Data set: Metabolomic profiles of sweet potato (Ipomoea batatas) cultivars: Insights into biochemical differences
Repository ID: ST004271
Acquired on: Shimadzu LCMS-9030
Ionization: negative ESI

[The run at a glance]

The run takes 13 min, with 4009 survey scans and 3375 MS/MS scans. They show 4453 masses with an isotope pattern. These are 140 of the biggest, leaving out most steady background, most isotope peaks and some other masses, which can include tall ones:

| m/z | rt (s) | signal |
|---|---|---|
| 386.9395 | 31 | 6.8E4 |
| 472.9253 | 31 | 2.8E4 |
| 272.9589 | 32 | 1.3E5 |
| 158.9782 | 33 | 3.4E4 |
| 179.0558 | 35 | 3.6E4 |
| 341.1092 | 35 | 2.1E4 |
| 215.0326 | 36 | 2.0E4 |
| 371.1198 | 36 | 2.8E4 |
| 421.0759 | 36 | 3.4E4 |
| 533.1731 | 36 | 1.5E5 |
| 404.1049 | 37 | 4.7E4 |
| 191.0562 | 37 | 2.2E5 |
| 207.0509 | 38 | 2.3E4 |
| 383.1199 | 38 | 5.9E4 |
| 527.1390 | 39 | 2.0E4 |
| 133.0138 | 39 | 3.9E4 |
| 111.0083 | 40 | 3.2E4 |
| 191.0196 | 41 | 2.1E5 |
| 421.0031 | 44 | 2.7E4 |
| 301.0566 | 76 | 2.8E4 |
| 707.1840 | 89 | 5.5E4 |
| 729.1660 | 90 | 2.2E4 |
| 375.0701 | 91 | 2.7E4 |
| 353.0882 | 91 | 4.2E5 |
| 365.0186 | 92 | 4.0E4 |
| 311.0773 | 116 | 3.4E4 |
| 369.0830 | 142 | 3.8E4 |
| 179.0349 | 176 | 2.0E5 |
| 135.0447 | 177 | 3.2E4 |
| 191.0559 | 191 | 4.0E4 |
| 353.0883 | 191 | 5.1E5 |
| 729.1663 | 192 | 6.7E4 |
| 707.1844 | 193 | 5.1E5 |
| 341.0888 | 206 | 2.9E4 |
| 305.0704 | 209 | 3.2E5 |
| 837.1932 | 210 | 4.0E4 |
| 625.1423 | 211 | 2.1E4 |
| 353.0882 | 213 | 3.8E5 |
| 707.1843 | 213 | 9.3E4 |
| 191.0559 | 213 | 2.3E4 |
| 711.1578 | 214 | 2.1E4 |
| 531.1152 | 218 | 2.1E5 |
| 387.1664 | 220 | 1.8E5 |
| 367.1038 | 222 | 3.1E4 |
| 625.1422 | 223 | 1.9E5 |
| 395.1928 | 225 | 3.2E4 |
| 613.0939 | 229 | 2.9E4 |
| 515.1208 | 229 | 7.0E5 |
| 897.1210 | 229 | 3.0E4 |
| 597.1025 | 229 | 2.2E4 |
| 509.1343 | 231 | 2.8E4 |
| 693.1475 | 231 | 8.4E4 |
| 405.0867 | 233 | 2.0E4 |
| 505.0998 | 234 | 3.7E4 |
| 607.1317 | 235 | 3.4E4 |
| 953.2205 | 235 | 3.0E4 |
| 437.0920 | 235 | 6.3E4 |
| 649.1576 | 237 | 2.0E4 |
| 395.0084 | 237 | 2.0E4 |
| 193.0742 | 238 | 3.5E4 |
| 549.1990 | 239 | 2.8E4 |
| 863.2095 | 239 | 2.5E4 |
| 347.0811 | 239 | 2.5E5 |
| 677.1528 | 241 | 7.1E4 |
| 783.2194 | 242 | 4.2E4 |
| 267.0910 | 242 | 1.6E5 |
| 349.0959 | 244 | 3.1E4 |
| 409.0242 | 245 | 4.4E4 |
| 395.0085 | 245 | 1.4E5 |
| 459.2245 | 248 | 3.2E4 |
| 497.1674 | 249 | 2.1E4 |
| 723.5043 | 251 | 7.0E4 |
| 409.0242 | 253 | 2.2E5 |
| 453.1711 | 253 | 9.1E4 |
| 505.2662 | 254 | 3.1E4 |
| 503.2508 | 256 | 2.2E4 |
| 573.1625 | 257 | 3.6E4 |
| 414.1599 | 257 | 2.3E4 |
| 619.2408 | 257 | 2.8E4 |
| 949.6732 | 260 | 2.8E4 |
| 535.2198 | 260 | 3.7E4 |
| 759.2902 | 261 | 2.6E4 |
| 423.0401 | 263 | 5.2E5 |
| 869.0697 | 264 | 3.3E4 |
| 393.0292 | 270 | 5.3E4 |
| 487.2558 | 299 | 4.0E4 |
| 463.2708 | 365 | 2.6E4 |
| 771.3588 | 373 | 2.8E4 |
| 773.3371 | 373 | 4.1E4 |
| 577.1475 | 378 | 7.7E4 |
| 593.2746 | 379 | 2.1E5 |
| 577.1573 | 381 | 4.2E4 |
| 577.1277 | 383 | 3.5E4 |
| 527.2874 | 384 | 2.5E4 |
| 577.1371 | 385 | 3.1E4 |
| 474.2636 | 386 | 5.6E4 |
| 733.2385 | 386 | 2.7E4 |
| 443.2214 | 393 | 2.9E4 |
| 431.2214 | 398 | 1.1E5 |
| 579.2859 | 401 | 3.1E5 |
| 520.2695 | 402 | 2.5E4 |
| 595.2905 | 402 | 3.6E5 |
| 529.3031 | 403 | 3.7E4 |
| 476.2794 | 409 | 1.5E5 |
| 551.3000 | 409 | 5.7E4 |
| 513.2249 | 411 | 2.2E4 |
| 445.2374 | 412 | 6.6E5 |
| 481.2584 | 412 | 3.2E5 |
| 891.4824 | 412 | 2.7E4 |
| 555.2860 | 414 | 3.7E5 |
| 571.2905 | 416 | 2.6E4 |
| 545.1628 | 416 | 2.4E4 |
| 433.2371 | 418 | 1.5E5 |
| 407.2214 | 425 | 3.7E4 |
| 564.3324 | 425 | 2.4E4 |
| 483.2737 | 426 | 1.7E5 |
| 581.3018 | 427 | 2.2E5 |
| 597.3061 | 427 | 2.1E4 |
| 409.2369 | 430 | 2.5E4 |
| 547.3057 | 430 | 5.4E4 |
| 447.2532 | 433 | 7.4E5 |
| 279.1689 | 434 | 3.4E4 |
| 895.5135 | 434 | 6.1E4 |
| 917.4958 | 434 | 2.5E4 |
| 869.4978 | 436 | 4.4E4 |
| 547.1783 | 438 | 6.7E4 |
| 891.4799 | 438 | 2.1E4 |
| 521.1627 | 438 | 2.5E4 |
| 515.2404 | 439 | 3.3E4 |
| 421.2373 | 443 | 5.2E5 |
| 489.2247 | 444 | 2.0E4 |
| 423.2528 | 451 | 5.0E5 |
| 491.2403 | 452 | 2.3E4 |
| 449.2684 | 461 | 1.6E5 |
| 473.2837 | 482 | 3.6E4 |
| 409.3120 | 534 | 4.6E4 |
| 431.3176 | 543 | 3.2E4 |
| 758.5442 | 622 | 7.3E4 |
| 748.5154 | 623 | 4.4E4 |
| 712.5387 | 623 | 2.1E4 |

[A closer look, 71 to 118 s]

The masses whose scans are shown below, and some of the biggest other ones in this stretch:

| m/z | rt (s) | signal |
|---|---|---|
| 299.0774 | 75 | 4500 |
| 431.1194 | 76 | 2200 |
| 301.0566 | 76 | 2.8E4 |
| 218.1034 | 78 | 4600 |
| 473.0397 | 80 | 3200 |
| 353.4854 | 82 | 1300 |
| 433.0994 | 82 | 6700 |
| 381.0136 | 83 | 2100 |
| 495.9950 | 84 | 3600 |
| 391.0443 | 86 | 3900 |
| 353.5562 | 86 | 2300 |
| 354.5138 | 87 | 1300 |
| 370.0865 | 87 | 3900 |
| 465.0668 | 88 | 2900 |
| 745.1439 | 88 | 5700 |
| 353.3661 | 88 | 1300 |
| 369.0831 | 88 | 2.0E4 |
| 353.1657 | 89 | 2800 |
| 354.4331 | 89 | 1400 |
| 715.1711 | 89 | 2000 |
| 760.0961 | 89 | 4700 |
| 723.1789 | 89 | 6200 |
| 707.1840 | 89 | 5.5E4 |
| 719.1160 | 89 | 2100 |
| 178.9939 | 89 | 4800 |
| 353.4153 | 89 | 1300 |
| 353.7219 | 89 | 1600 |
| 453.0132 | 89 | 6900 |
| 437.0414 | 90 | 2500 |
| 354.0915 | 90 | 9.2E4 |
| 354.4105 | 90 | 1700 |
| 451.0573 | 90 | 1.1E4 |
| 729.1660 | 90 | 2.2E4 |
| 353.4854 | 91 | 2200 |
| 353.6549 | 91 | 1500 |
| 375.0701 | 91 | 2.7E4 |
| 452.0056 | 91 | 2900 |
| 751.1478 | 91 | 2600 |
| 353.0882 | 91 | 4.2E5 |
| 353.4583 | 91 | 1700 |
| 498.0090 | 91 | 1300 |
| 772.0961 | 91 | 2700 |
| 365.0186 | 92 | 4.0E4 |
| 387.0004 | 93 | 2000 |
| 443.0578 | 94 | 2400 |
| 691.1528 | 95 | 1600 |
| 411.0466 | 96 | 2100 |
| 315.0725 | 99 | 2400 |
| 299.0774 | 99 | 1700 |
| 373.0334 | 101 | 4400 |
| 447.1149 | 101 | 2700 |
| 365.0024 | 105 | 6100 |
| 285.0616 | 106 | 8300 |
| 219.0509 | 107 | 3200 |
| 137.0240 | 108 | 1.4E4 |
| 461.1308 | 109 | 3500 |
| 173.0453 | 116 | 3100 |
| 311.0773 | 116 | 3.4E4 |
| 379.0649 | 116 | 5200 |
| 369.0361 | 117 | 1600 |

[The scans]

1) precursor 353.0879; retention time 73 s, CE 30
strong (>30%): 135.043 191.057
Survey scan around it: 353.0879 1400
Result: [M-H]- of C16H18O9, probably Chlorogenic Acid, O=C(C=Cc1ccc(O)c(O)c1)OC1CC(O)(C(=O)O)CC(O)C1O.
Candidates for C16H18O9 [M-H]-, with the chance of each: Chlorogenic Acid, O=C(C=Cc1ccc(O)c(O)c1)OC1CC(O)(C(=O)O)CC(O)C1O, p=84% | Cryptochlorogenic acid, O=C(C=Cc1ccc(O)c(O)c1)OC1C(O)CC(O)(C(=O)O)CC1O, p=4% | none of these, p=12%
Annotated peaks: 191.057 C7H11O6- quinate

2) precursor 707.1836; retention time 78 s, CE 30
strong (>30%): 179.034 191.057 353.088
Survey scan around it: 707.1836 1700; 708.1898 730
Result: Appears at about the same time as scan 1, and the two masses fit one molecule, C16H18O9, as [M-H]- there and [2M-H]- here. The ion is then C32H35O18-.
Annotated peaks: 353.088 C16H17O9- | 191.057 C7H11O6- | 179.034 C9H7O4-

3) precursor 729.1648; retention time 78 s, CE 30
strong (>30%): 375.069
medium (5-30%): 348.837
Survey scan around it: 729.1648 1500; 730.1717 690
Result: Appears at about the same time as scan 1, and together they fit one molecule, C16H18O9, as [M-H]- there and [2M+Na-2H]- here. So this ion is probably C32H34NaO18-.
Annotated peaks: 375.069 C16H16NaO9-

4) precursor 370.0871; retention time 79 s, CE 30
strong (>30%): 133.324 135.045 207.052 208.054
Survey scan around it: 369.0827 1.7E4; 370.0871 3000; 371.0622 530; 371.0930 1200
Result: Likely formula C16H18O10 ([M-H]-, ion C16H17O10-). The selected precursor is its M+1 isotope peak.

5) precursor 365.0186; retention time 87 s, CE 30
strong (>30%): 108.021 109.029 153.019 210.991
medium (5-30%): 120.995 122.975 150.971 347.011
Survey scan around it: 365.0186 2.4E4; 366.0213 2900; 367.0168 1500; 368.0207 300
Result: The ion is C12H13O11S-.
Annotated peaks: 210.991 C5H7O7S- | 153.019 C7H5O4- | 150.971 C3H3O5S- | 122.975 C2H3O4S- | 120.995 C3H5O3S- | 109.029 C6H5O2- | 108.021 C6H4O2-•

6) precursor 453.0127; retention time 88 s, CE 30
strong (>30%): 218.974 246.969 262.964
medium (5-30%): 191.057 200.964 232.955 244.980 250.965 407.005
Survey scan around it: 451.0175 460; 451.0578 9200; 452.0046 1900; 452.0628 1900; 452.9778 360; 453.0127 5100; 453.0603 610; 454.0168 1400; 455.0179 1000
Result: Reads as inorganic or metal-containing ion.

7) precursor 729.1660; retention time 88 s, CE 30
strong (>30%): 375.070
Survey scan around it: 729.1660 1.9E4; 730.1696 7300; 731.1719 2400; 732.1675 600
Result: This mass peaks at the same time as that of scan 1, and together they fit one molecule, C16H18O9, as [M-H]- there and [2M+Na-2H]- here. So this ion is probably C32H34NaO18-.
Annotated peaks: 375.070 C16H16NaO9-

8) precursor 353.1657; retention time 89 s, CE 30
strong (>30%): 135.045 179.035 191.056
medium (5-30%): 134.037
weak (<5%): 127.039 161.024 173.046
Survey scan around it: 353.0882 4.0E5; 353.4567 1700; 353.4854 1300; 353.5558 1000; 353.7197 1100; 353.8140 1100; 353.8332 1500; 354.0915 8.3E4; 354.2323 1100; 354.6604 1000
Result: Tentative formulas, best first: C15H29O7S- 0.34. The spectrum may be mixed.

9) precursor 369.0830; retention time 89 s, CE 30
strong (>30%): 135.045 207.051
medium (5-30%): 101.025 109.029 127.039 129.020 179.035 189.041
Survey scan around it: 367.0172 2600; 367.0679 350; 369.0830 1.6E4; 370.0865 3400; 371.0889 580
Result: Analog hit: Chlorogenic Acid | O=C(C=Cc1ccc(O)c(O)c1)OC1CC(O)(C(=O)O)CC(O)C1O | [M-H]- | delta +15.9949 | +O. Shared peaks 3, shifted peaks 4. So [M-H]- of C16H18O10. Reads as an extra oxygen (hydroxylated or oxidized form). Treat the relationship as a lead only.
Annotated peaks: 207.051 C7H11O7- | 179.035 C9H7O4- | 135.045 C8H7O2- | 127.039 C6H7O3- | 109.029 C6H5O2- | 101.025 C4H5O3-

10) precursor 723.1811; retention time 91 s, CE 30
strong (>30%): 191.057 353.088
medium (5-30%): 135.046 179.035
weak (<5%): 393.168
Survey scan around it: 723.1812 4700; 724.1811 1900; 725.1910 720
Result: Best ion formula, uncertain: C32H35O19-.
Annotated peaks: 353.088 C16H17O9- | 191.057 C7H11O6- | 179.035 C9H7O4- | 135.046 C8H7O2-

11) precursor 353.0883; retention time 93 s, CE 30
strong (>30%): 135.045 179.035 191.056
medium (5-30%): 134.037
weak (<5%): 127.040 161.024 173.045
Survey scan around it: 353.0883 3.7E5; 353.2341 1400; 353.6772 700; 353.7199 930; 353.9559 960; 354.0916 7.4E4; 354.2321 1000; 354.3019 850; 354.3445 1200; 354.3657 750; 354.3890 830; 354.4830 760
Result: Level 2: Chlorogenic Acid | C16H18O9 | [M-H]- | O=C(C=Cc1ccc(O)c(O)c1)OC1CC(O)(C(=O)O)CC(O)C1O.
Annotated peaks: 191.056 C7H11O6- quinate | 179.035 C9H7O4- caffeate | 173.045 C7H9O5- (*C1CC(O)(C(=O)O)CC(O)C1O) | 161.024 C9H5O3- (*C(=O)C=Cc1ccc(O)c(O)c1) | 135.045 C8H7O2- (*C=Cc1ccc(O)c(O)c1) | 127.040 C6H7O3-

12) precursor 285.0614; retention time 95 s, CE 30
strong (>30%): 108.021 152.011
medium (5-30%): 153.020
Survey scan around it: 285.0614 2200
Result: Tentatively O=C(O)c1cc(OC2OCC(O)C(O)C2O)ccc1O or a related isomer (C12H14O8, [M-H]-).
Candidates for C12H14O8 [M-H]-, with the chance of each: O=C(O)c1cc(OC2OCC(O)C(O)C2O)ccc1O, p=41% | 2,3-dihydroxybenzoic acid, O=C(O)c1cccc(OC2OCC(O)C(O)C2O)c1O, p=4% | none of these, p=55%
Annotated peaks: 152.011 C7H4O4-• | 108.021 C6H4O2-•

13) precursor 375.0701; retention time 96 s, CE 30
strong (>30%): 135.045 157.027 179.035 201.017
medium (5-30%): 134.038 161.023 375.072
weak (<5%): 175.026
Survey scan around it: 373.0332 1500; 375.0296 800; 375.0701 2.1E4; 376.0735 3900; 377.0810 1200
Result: This mass peaks at the same time as that of scan 1, and together they fit one molecule, C16H18O9, as [M-H]- there and [M+Na-2H]- here. Likely Chlorogenic Acid, O=C(C=Cc1ccc(O)c(O)c1)OC1CC(O)(C(=O)O)CC(O)C1O or a close isomer (C16H18O9, [M+Na-2H]-). This ion alone may not settle the call.
Annotated peaks: 375.072 C16H16NaO9- (precursor) | 201.017 C9H6NaO4- | 179.035 C9H7O4- | 161.023 C9H5O3- | 157.027 C8H6NaO2- | 135.045 C8H7O2- | 134.038 C8H6O2-•

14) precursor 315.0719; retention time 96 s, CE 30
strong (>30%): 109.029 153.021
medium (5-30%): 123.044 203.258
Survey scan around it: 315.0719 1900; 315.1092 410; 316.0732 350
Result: Likely formula C13H16O9 ([M-H]-, ion C13H15O9-). This scan alone may not settle the call.
Candidates for C13H16O9 [M-H]-, with the chance of each: Protocatechuic acid 4-O-beta-glucoside, O=C(O)c1ccc(OC2OC(CO)C(O)C(O)C2O)c(O)c1, p=28% | Protocatechuic acid 3-glucoside, O=C(O)c1ccc(O)c(OC2OC(CO)C(O)C(O)C2O)c1, p=15% | Gentisoyl glucoside, O=C(OC1OC(CO)C(O)C(O)C1O)c1cc(O)ccc1O, p=11% | O=C(O)c1ccc(O)cc1OC1OC(CO)C(O)C(O)C1O, p=4% | none of these, p=42%
Annotated peaks: 123.044 C7H7O2- | 109.029 C6H5O2-

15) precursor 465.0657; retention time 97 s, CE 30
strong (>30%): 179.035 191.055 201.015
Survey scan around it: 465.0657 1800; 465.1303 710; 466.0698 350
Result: Best ion formula, uncertain: C18H16F3O11-. This ion alone may not settle the call.

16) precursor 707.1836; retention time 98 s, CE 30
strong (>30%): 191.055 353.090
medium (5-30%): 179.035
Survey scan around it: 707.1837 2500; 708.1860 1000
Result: This mass peaks at the same time as that of scan 1, and together they fit one molecule, C16H18O9, as [M-H]- there and [2M-H]- here. That would make the ion C32H35O18-.
Annotated peaks: 191.055 C7H11O6- | 179.035 C9H7O4-

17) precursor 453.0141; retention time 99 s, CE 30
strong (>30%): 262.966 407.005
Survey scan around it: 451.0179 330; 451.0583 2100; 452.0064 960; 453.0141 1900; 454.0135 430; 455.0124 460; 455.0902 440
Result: Reads as inorganic or metal-containing ion. This scan alone may not settle the call.

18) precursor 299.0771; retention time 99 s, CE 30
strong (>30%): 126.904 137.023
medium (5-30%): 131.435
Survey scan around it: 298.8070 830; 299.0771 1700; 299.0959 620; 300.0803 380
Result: The ion is C13H15O8-. This scan alone may not settle the call.

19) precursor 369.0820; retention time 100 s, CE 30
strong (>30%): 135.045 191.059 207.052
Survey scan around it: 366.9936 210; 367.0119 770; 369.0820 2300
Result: Likely formula C16H18O10 ([M-H]-, ion C16H17O10-). This scan alone may not settle the call.
Candidates for C16H18O10 [M-H]-, with the chance of each: O=C(C=Cc1ccc(O)c(O)c1)OC1CC(O)(C(=O)O)C(O)C(O)C1O, p=20% | O=C(C=Cc1ccc(O)c(O)c1)OC1C(O)C(O)CC(O)(C(=O)O)C1O (in silico), p=6% | none of these, p=74%
Annotated peaks: 207.052 C7H11O7- | 135.045 C8H7O2-

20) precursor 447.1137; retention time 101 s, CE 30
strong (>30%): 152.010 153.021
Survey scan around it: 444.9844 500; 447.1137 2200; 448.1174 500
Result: Tentatively O=C(O)c1cc(OC2OC(CO)C(O)C(O)C2OC2OCC(O)(CO)C2O)ccc1O or a related isomer (C18H24O13, [M-H]-). This scan alone may not settle the call.
Annotated peaks: 152.010 C7H4O4-•

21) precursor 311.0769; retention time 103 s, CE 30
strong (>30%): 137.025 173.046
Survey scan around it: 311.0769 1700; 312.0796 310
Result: The ion is C14H15O8-. Class: Organooxygen compounds.
Annotated peaks: 173.046 C7H9O5- | 137.025 C7H5O3-

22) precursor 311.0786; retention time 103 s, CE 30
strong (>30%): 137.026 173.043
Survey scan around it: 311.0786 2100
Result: Best ion formula, uncertain: C14H15O8-. This scan alone may not settle the call. Much of the strong signal is not assigned to this ion.

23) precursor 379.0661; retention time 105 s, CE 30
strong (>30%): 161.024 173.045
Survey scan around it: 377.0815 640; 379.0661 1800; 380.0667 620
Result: Likely formula C14H16O8 ([M-H+HCOONa]-, ion C15H16NaO10-). This ion alone may not settle the call.
Annotated peaks: 173.045 C7H9O5- | 161.024 C9H5O3-

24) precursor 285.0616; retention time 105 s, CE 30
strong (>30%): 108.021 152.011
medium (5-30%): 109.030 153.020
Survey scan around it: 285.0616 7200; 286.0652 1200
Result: Tentatively O=C(O)c1cc(OC2OCC(O)C(O)C2O)ccc1O or a related isomer (C12H14O8, [M-H]-). Class: Organooxygen compounds.
Candidates for C12H14O8 [M-H]-, with the chance of each: O=C(O)c1cc(OC2OCC(O)C(O)C2O)ccc1O, p=41% | 2,3-dihydroxybenzoic acid, O=C(O)c1cccc(OC2OCC(O)C(O)C2O)c1O, p=4% | none of these, p=55%
Annotated peaks: 153.020 C7H5O4- | 152.011 C7H4O4-• | 109.030 C6H5O2- | 108.021 C6H4O2-•

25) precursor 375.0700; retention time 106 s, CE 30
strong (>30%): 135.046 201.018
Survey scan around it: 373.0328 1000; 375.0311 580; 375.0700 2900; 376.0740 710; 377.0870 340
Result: This mass peaks at the same time as that of scan 1, and together they fit one molecule, C16H18O9, as [M-H]- there and [M+Na-2H]- here. Likely Chlorogenic Acid, O=C(C=Cc1ccc(O)c(O)c1)OC1CC(O)(C(=O)O)CC(O)C1O or a close isomer (C16H18O9, [M+Na-2H]-). This ion alone may not settle the call.
Annotated peaks: 135.046 C8H7O2-

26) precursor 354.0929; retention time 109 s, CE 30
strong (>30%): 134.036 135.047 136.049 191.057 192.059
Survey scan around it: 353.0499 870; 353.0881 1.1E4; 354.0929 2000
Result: Likely Chlorogenic Acid, O=C(C=Cc1ccc(O)c(O)c1)OC1CC(O)(C(=O)O)CC(O)C1O or a close isomer (C16H18O9, [M-H]-). The selected precursor is its M+1 isotope peak.

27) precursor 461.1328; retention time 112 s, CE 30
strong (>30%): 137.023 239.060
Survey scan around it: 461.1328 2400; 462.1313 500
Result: Tentatively O=C(OCC1OC(OC2(CO)OC(CO)C(O)C2O)C(O)C(O)C1O)c1ccc(O)cc1 or a related isomer (C19H26O13, [M-H]-).
Candidates for C19H26O13 [M-H]-, with the chance of each: O=C(OCC1OC(OC2(CO)OC(CO)C(O)C2O)C(O)C(O)C1O)c1ccc(O)cc1, p=23% | none of these, p=77%
Annotated peaks: 137.023 C7H5O3-

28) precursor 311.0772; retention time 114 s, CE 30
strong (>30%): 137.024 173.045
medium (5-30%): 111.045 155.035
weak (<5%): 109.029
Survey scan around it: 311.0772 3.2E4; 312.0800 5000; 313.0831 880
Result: Appears at about the same time as scan 23, and the two masses fit one molecule, C14H16O8, as [M-H+HCOONa]- there and [M-H]- here. The ion is then C14H15O8-.
Annotated peaks: 173.045 C7H9O5- | 155.035 C7H7O4- | 137.024 C7H5O3- | 111.045 C6H7O2- | 109.029 C6H5O2-

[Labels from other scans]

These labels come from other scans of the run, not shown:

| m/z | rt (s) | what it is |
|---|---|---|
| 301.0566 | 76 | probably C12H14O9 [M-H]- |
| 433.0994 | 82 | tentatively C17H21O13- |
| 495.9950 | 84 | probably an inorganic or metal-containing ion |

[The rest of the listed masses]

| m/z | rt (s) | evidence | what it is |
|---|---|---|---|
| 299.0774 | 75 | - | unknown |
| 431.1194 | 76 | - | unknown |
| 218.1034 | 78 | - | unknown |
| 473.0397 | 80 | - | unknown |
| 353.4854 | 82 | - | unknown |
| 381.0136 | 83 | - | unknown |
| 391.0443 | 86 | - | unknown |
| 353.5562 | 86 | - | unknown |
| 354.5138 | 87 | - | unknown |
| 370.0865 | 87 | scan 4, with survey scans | probably an isotope peak of 369.0831 |
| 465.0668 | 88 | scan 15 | tentatively C18H16F3O11- |
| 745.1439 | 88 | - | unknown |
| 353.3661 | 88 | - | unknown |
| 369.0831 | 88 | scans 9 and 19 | probably C16H18O10 [M-H]- |
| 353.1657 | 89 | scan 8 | unknown |
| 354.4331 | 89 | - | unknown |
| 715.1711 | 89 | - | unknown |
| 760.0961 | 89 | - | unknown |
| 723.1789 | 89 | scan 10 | tentatively C32H35O19- |
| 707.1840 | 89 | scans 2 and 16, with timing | probably [2M-H]- of the molecule that gives 353.0882 (likely Chlorogenic Acid) |
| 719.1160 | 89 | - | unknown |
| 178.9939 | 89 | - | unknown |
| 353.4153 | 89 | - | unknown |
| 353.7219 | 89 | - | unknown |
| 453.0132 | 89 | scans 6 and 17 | probably an inorganic or metal-containing ion |
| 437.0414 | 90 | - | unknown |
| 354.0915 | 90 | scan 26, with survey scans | probably an isotope peak of 353.0882 |
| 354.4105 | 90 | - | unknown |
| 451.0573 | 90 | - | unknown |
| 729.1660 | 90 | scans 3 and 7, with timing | probably [2M+Na-2H]- of the molecule that gives 353.0882 (likely Chlorogenic Acid) |
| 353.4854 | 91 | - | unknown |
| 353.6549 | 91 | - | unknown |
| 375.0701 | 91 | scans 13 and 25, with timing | probably [M+Na-2H]- of the molecule that gives 353.0882 (likely Chlorogenic Acid) |
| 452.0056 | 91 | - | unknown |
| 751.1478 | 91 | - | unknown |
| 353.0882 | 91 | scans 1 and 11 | likely Chlorogenic Acid, C16H18O9 [M-H]- |
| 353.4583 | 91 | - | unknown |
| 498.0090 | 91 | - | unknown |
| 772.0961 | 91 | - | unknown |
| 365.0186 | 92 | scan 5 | C12H13O11S- |
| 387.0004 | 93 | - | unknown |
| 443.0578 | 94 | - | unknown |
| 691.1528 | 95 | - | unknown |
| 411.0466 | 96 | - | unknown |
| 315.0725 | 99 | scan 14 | probably C13H16O9 [M-H]- |
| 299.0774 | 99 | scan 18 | probably C13H15O8- |
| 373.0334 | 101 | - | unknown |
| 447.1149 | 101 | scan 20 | tentatively O=C(O)c1cc(OC2OC(CO)C(O)C(O)C2OC2OCC(O)(CO)C2O)ccc1O or an isomer, C18H24O13 [M-H]- |
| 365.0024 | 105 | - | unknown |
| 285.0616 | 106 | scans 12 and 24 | tentatively O=C(O)c1cc(OC2OCC(O)C(O)C2O)ccc1O or an isomer, C12H14O8 [M-H]- |
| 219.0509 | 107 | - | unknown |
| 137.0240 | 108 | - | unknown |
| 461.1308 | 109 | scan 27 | tentatively O=C(OCC1OC(OC2(CO)OC(CO)C(O)C2O)C(O)C(O)C1O)c1ccc(O)cc1 or an isomer, C19H26O13 [M-H]- |
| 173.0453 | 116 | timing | probably an in-source fragment of the molecule that gives 379.0649 (C14H16O8) |
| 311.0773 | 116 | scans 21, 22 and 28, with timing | probably [M-H]- of the molecule that gives 379.0649 (C14H16O8) |
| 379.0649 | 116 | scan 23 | probably C14H16O8 [M-H+HCOONa]- |
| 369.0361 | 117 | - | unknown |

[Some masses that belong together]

- At 91 s, 4 masses probably come from one molecule, likely Chlorogenic Acid (C16H18O9): 353.0882 [M-H]-, 375.0701 [M+Na-2H]-, 707.1840 [2M-H]- and 729.1660 [2M+Na-2H]-.
- At 116 s, 3 masses probably come from one molecule, C14H16O8: 379.0649 [M-H+HCOONa]-, 311.0773 [M-H]- and 173.0453 fragment.